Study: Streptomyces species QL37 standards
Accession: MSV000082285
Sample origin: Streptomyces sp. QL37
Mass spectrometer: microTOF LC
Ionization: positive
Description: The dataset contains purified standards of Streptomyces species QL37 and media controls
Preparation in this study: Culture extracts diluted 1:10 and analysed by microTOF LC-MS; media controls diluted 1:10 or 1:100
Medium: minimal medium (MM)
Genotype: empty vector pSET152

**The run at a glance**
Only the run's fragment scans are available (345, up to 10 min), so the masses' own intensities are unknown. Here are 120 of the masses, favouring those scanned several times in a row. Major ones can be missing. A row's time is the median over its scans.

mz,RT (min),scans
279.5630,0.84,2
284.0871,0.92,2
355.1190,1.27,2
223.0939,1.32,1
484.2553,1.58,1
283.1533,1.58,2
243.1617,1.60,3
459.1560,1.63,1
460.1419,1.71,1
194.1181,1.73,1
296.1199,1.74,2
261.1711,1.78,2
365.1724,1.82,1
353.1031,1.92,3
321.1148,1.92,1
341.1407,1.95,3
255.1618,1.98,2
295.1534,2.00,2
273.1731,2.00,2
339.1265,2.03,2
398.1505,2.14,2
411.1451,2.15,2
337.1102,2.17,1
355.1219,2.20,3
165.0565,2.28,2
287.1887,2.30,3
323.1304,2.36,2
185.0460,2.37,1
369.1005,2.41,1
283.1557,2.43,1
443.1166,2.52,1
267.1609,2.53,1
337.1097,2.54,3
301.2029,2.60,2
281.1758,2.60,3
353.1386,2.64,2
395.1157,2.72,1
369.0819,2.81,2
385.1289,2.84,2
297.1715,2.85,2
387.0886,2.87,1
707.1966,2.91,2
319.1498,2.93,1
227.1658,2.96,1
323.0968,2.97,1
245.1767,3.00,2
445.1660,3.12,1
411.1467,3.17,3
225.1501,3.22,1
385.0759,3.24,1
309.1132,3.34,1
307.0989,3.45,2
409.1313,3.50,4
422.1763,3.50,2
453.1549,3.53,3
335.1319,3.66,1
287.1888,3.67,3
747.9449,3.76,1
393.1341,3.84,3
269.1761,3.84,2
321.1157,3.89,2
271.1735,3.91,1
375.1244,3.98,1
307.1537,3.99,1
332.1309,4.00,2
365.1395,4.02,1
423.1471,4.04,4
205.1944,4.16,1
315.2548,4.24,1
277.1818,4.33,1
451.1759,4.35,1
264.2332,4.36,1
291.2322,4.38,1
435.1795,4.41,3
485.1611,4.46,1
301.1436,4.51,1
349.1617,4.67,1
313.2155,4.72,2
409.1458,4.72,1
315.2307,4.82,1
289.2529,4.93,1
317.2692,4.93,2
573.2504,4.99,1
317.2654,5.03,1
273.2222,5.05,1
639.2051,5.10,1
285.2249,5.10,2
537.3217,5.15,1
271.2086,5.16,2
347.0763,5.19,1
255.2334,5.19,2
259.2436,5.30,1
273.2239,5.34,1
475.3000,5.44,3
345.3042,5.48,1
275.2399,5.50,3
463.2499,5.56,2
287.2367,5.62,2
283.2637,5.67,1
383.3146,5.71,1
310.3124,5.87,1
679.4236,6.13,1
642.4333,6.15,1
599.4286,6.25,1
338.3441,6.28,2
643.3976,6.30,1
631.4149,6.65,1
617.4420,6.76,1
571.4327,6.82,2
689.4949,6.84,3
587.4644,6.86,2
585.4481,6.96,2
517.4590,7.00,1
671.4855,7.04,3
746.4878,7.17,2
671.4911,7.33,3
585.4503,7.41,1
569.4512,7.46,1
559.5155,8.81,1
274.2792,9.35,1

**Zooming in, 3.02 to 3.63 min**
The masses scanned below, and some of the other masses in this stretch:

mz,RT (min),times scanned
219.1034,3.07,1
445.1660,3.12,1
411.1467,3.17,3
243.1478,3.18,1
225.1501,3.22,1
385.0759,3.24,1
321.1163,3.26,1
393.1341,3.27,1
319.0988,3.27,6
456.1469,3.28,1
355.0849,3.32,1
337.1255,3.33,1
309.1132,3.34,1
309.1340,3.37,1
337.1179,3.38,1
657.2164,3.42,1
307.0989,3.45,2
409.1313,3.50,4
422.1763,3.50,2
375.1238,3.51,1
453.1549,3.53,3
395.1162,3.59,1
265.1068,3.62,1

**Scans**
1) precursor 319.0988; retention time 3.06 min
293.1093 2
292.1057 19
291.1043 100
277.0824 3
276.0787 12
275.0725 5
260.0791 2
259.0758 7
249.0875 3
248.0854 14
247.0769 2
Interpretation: Composition C20H15O4+; not identified further. Estimated probability 0.98.
Peak assignments:
259.0758: C18H11O2+
275.0725: C18H11O3+
291.1043: C19H15O3+

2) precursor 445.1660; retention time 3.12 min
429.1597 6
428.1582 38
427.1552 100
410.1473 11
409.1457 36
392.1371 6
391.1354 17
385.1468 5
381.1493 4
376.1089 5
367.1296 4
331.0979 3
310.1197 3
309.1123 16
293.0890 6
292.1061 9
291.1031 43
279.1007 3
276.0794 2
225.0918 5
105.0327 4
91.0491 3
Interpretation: Tentative composition C27H25O6+. Estimated probability 0.78.
Peak assignments:
225.0918: C15H13O2+
291.1031: C19H15O3+
309.1123: C19H17O4+
367.1296: C25H19O3+
381.1493: C26H21O3+
385.1468: C25H21O4+
391.1354: C27H19O3+
409.1457: C27H21O4+
427.1552: C27H23O5+

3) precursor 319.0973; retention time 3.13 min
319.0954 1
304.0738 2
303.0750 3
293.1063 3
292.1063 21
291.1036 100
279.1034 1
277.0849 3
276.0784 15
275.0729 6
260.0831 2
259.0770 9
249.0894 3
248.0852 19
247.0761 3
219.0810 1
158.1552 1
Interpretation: Composition C20H15O4+; not identified further. Estimated probability 0.98.
Peak assignments:
259.0770: C18H11O2+
275.0729: C18H11O3+
291.1036: C19H15O3+
319.0954: C20H15O4+ (precursor)

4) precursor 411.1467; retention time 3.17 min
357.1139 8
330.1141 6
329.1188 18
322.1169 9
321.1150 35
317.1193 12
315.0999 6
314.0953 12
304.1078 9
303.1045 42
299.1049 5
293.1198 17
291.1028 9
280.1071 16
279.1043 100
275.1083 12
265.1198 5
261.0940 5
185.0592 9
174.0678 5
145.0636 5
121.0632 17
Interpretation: Precursor loses C5H8O4 to 279.1043. Formula candidates: C23H23O7+, score 0.66. The first would be C23H22O7 as [M+H]+. Under C23H23O7+: fragments: 357.1139 C23H17O4+, 329.1188 C22H17O3+, 321.1150 C20H17O4+, 317.1193 C21H17O3+, 315.0999 C21H15O3+, 303.1045 C20H15O3+, 299.1049 C21H15O2+, 293.1198 C19H17O3+, 291.1028 C19H15O3+, 279.1043 C18H15O3+, 275.1083 C19H15O2+, 265.1198 C18H17O2+, 185.0592 C12H9O2+, 145.0636 C10H9O+, 121.0632 C8H9O+. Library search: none.

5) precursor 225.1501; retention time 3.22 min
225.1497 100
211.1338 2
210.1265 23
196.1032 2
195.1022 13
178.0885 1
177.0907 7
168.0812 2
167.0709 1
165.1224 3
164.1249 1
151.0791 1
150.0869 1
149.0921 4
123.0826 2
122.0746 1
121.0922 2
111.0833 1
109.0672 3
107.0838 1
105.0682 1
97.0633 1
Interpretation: Likely formula C13H20O3 ([M+H]+, ion C13H21O3+). Estimated probability 0.97. Likely class: Pyrans.
Peak assignments:
97.0633: C6H9O+
167.0709: C9H11O3+
177.0907: C11H13O2+
195.1022: C11H15O3+
211.1338: C12H19O3+
225.1497: C13H21O3+ (precursor)

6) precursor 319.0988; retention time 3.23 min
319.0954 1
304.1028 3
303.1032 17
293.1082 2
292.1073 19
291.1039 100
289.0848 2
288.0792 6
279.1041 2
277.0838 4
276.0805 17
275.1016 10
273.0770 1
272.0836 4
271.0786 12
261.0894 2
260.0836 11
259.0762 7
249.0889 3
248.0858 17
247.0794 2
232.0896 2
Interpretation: Composition C20H15O4+; not identified further. Estimated probability 0.98.
Peak assignments:
259.0762: C18H11O2+
291.1039: C19H15O3+
319.0954: C20H15O4+ (precursor)

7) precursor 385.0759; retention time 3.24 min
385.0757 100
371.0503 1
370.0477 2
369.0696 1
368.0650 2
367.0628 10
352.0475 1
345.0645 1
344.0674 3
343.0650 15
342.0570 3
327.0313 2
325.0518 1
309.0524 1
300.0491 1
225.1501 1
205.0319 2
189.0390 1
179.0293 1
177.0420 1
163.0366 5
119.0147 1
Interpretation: Precursor loses H2O to 367.0628, C2H2O to 343.0650. Formula: undetermined. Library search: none.

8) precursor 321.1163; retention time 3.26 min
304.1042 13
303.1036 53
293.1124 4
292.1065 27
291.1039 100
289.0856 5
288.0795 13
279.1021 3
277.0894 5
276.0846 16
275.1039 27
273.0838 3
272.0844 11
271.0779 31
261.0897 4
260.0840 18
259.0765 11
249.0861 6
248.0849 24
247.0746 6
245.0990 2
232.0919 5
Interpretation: Likely formula C20H16O4 ([M+H]+, ion C20H17O4+). Estimated probability 0.73.
Peak assignments:
247.0746: C17H11O2+
259.0765: C18H11O2+
271.0779: C19H11O2+
275.1039: C19H15O2+
291.1039: C19H15O3+
303.1036: C20H15O3+

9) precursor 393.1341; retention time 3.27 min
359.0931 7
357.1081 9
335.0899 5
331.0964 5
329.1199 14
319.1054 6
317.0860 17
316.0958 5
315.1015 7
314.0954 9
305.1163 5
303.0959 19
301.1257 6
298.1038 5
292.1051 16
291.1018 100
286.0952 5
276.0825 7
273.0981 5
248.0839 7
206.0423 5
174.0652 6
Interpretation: Formula candidates: C15H25N2O8S+, score 0.13. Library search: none.

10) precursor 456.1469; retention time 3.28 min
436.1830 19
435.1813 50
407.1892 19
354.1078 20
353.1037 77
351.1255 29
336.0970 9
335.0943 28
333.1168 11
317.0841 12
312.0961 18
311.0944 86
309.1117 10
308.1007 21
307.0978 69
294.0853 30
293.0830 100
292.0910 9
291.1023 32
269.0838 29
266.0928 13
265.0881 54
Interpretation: Formula candidates: C27H22NO6+, score 0.08. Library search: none.

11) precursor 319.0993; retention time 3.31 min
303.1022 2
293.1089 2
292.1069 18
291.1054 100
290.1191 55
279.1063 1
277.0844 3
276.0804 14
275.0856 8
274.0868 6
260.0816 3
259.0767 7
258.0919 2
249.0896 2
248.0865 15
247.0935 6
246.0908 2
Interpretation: Tentative composition C20H15O4+. Another ion of the same compound would help confirm this.

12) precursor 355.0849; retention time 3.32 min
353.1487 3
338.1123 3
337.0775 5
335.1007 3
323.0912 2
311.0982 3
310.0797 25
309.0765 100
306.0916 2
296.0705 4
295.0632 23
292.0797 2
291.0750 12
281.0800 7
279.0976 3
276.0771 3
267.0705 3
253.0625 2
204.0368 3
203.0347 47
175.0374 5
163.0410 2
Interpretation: Likely formula C19H14O7 ([M+H]+, ion C19H15O7+). Estimated probability 0.78.
Peak assignments:
175.0374: C10H7O3+
203.0347: C11H7O4+
281.0800: C17H13O4+
295.0632: C17H11O5+
309.0765: C18H13O5+

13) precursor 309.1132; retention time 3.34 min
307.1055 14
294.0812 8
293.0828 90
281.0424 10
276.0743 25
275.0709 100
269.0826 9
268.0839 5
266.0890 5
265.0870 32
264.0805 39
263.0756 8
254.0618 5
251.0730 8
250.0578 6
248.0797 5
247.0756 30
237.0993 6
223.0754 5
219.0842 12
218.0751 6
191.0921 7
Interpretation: Likely formula C19H16O4 ([M+H]+, ion C19H17O4+). Estimated probability 0.83.
Peak assignments:
223.0754: C15H11O2+
247.0756: C17H11O2+
251.0730: C16H11O3+
265.0870: C17H13O3+
269.0826: C16H13O4+
275.0709: C18H11O3+
293.0828: C18H13O4+
Chance of each structure for C19H16O4 [M+H]+:
2-[(E)-2-(3,4-dimethoxyphenyl)ethenyl]chromen-4-one, COc1ccc(C=Cc2cc(=O)c3ccccc3o2)cc1OC, p=31%
6,7'-dimethoxy-3,3'-spirobi[indene]-5,5'-diol, COc1cc2c(cc1O)C1(C=C2)C=Cc2c(OC)cc(O)cc21, p=8%
12-methoxy-2,2-dimethylpyrano[2,3-b]xanthen-11-one, COc1c2c(cc3oc4ccccc4c(=O)c13)C=CC(C)(C)O2, p=3%
none of these, p=58%

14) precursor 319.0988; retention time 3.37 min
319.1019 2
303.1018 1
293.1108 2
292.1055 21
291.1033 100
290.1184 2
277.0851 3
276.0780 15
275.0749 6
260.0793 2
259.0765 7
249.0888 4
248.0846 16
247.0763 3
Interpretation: Composition C20H15O4+; not identified further. Estimated probability 0.98.
Peak assignments:
259.0765: C18H11O2+
291.1033: C19H15O3+

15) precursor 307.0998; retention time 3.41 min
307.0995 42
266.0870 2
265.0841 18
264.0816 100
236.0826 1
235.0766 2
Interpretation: Tentative composition C19H15O4+. May be an in-source fragment. Some main peaks are unassigned, so the spectrum may be mixed.

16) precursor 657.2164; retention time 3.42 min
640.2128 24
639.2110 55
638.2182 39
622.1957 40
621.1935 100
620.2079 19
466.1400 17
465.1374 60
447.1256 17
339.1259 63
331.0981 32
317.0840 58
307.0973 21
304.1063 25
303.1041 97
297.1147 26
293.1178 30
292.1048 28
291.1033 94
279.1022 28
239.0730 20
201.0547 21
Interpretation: Precursor loses 2 H2O to 621.1935. Formula candidates: C31H38NaO14+, score 0.16. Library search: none.

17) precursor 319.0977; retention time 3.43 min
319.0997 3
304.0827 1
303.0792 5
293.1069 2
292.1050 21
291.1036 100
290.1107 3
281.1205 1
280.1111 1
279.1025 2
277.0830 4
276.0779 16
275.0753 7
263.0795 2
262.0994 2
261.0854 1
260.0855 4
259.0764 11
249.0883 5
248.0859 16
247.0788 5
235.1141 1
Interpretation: Composition C20H15O4+; not identified further. Estimated probability 0.98.
Peak assignments:
259.0764: C18H11O2+
291.1036: C19H15O3+
319.0997: C20H15O4+ (precursor)

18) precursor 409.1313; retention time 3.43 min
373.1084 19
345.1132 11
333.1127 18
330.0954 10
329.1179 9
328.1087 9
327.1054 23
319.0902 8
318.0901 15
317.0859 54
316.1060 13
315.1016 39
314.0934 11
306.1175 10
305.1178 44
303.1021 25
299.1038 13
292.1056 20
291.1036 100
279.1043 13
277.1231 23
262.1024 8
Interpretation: Likely formula C23H20O7 ([M+H]+, ion C23H21O7+). Estimated probability 0.78.
Peak assignments:
277.1231: C19H17O2+
279.1043: C18H15O3+
291.1036: C19H15O3+
299.1038: C21H15O2+
303.1021: C20H15O3+
305.1178: C20H17O3+
315.1016: C21H15O3+
329.1179: C22H17O3+
333.1127: C21H17O4+
345.1132: C22H17O4+
373.1084: C23H17O5+

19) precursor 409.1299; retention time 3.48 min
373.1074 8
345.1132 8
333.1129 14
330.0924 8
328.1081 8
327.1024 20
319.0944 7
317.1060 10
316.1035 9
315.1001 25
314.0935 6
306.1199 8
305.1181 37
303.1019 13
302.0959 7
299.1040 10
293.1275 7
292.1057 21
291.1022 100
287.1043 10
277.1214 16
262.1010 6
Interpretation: Likely formula C23H20O7 ([M+H]+, ion C23H21O7+). Estimated probability 0.80.
Peak assignments:
277.1214: C19H17O2+
287.1043: C20H15O2+
291.1022: C19H15O3+
299.1040: C21H15O2+
303.1019: C20H15O3+
305.1181: C20H17O3+
315.1001: C21H15O3+
319.0944: C20H15O4+
327.1024: C22H15O3+
333.1129: C21H17O4+
345.1132: C22H17O4+
373.1074: C23H17O5+

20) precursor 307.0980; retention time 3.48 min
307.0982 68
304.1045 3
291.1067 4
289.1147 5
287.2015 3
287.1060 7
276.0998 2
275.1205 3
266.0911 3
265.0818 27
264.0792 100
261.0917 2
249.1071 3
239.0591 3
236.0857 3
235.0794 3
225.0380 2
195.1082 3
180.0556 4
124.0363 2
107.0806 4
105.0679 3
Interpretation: Tentative composition C19H15O4+. May be an in-source fragment. Estimated probability 0.79.

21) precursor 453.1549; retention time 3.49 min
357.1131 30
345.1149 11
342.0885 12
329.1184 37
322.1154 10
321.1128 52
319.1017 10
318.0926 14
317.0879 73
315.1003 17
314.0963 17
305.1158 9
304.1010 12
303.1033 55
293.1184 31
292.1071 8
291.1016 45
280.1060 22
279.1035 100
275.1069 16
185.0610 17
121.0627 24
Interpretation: Tentative composition C25H25O8+. Estimated probability 0.83.
Peak assignments:
185.0610: C12H9O2+
275.1069: C19H15O2+
279.1035: C18H15O3+
291.1016: C19H15O3+
293.1184: C19H17O3+
303.1033: C20H15O3+
305.1158: C20H17O3+
315.1003: C21H15O3+
321.1128: C20H17O4+
329.1184: C22H17O3+
345.1149: C22H17O4+
357.1131: C23H17O4+

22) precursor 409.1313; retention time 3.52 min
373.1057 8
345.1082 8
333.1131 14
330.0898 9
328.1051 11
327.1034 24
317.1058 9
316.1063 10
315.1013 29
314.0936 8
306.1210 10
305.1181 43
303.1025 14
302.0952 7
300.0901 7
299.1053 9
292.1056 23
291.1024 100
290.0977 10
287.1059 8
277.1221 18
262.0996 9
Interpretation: Likely formula C23H20O7 ([M+H]+, ion C23H21O7+). Estimated probability 0.80.
Peak assignments:
277.1221: C19H17O2+
287.1059: C20H15O2+
291.1024: C19H15O3+
299.1053: C21H15O2+
303.1025: C20H15O3+
305.1181: C20H17O3+
315.1013: C21H15O3+
327.1034: C22H15O3+
333.1131: C21H17O4+
345.1082: C22H17O4+
373.1057: C23H17O5+

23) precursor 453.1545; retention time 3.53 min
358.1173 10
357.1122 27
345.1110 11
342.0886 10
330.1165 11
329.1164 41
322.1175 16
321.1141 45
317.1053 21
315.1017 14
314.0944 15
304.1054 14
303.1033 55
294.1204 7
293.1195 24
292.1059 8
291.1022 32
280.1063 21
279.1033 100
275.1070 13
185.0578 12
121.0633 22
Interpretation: Tentative composition C25H25O8+. Estimated probability 0.83.
Peak assignments:
121.0633: C8H9O+
185.0578: C12H9O2+
275.1070: C19H15O2+
279.1033: C18H15O3+
291.1022: C19H15O3+
303.1033: C20H15O3+
315.1017: C21H15O3+
317.1053: C17H17O6+
321.1141: C20H17O4+
329.1164: C22H17O3+
345.1110: C22H17O4+
357.1122: C23H17O4+

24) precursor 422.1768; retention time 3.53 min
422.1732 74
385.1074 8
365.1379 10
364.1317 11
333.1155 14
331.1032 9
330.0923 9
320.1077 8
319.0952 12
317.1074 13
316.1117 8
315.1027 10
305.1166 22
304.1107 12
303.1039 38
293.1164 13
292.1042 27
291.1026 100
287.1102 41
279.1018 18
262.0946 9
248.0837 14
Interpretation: Formula candidates: C21H29NO6P+, score 0.62; C20H28N3O5S+, score 0.38. The first would be C21H28NO6P as [M+H]+. Under C21H29NO6P+: peaks explained: 364.1317 C18H23NO5P+, 320.1077 C16H19NO4P+, 316.1117 C17H19NO3P+, 304.1107 C16H19NO3P+, 303.1039 C20H15O3+. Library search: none.

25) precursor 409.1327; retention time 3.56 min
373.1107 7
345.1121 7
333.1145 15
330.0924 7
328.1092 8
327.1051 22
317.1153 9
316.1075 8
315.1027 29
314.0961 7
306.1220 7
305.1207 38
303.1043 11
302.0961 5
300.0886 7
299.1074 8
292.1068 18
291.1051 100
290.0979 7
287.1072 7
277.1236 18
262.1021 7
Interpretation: Likely formula C23H20O7 ([M+H]+, ion C23H21O7+). Estimated probability 0.80.
Peak assignments:
277.1236: C19H17O2+
287.1072: C20H15O2+
299.1074: C21H15O2+
303.1043: C20H15O3+
305.1207: C20H17O3+
315.1027: C21H15O3+
317.1153: C21H17O3+
327.1051: C22H15O3+
333.1145: C21H17O4+
345.1121: C22H17O4+
373.1107: C23H17O5+

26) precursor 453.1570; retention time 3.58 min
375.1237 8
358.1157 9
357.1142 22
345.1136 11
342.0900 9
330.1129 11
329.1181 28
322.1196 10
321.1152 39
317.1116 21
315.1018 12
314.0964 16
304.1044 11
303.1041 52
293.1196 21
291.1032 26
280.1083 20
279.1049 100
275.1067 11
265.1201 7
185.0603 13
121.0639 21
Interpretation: Tentative composition C25H25O8+. Estimated probability 0.83.
Peak assignments:
121.0639: C8H9O+
185.0603: C12H9O2+
265.1201: C18H17O2+
275.1067: C19H15O2+
291.1032: C19H15O3+
315.1018: C21H15O3+
321.1152: C20H17O4+
329.1181: C22H17O3+
345.1136: C22H17O4+
357.1142: C23H17O4+
375.1237: C23H19O5+

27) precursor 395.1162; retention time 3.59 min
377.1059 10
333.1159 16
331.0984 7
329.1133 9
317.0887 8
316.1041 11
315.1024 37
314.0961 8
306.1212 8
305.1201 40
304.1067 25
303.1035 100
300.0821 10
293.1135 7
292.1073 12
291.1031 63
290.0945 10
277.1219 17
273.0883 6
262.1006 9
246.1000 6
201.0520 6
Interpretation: Likely formula C22H18O7 ([M+H]+, ion C22H19O7+). Estimated probability 0.96.
Peak assignments:
273.0883: C19H13O2+
277.1219: C19H17O2+
291.1031: C19H15O3+
303.1035: C20H15O3+
305.1201: C20H17O3+
315.1024: C21H15O3+
331.0984: C21H15O4+
333.1159: C21H17O4+
377.1059: C22H17O6+

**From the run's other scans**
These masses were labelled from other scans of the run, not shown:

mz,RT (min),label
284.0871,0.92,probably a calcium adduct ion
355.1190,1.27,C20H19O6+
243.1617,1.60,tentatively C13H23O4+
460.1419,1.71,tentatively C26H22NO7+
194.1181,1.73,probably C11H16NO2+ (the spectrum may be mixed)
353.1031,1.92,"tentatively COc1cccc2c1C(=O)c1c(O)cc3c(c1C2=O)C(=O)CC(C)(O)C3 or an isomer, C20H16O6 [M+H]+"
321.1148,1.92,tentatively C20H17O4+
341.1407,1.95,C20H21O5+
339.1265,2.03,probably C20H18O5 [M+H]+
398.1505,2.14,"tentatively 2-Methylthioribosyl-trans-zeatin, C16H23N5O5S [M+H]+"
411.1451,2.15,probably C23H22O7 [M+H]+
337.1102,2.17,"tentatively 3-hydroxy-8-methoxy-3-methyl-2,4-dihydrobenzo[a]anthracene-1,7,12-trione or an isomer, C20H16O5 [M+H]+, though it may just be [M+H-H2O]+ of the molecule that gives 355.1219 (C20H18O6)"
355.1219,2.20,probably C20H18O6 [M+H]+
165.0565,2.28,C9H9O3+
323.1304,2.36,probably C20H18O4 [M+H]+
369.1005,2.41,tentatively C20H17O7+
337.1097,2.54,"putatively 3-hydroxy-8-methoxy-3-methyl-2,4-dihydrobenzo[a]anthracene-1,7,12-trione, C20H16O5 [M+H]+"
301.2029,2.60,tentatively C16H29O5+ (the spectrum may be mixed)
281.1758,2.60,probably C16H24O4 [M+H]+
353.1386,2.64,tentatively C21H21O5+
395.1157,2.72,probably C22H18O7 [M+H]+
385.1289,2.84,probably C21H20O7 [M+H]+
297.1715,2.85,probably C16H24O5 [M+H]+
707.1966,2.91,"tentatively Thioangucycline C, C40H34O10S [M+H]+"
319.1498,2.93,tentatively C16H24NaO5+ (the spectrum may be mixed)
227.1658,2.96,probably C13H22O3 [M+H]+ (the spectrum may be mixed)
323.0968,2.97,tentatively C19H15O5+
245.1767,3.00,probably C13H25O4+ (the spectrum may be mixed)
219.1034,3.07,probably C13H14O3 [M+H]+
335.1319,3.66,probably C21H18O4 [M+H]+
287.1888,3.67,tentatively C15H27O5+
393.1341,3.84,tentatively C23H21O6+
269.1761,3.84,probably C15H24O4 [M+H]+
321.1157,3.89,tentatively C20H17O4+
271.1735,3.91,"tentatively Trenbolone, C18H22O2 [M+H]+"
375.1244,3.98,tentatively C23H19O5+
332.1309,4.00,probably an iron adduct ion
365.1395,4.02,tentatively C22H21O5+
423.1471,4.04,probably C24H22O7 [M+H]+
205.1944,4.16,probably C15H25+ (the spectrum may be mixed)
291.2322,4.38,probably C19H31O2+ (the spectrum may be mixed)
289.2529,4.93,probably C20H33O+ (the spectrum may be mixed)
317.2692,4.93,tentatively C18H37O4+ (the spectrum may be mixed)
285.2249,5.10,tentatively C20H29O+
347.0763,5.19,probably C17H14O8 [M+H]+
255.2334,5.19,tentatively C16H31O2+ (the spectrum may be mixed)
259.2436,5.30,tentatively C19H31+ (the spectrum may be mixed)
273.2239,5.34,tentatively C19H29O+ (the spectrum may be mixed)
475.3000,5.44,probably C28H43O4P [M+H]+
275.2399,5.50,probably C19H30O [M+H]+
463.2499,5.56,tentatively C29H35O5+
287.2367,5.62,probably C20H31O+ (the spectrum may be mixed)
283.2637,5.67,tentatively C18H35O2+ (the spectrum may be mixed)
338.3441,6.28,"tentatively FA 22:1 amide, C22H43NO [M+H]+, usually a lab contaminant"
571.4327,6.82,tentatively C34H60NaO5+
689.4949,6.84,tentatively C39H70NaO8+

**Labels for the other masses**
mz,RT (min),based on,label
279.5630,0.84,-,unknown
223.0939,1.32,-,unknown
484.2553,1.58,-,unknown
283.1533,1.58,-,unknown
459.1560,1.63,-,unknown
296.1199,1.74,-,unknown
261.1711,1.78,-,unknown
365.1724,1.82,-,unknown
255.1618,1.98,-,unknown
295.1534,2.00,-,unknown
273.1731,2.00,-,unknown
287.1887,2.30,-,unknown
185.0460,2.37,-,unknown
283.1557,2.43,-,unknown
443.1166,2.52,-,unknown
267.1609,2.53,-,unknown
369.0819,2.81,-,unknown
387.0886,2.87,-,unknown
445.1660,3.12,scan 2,tentatively C27H25O6+
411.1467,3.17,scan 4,unknown
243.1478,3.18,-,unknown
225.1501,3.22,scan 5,probably C13H20O3 [M+H]+
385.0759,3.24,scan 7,unknown
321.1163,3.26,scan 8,probably C20H16O4 [M+H]+
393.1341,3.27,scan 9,unknown
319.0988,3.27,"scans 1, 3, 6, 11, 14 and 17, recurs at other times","C20H15O4+ (perhaps background, or a peak's tail)"
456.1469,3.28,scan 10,unknown
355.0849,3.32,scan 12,probably C19H14O7 [M+H]+
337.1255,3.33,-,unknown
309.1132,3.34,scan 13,probably C19H16O4 [M+H]+
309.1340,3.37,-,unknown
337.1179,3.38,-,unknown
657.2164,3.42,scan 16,unknown
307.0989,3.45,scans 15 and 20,tentatively C19H15O4+ (the spectrum may be mixed)
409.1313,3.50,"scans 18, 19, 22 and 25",probably C23H20O7 [M+H]+
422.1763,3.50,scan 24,unknown
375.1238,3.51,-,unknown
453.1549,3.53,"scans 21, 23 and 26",tentatively C25H25O8+
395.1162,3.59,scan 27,probably C22H18O7 [M+H]+
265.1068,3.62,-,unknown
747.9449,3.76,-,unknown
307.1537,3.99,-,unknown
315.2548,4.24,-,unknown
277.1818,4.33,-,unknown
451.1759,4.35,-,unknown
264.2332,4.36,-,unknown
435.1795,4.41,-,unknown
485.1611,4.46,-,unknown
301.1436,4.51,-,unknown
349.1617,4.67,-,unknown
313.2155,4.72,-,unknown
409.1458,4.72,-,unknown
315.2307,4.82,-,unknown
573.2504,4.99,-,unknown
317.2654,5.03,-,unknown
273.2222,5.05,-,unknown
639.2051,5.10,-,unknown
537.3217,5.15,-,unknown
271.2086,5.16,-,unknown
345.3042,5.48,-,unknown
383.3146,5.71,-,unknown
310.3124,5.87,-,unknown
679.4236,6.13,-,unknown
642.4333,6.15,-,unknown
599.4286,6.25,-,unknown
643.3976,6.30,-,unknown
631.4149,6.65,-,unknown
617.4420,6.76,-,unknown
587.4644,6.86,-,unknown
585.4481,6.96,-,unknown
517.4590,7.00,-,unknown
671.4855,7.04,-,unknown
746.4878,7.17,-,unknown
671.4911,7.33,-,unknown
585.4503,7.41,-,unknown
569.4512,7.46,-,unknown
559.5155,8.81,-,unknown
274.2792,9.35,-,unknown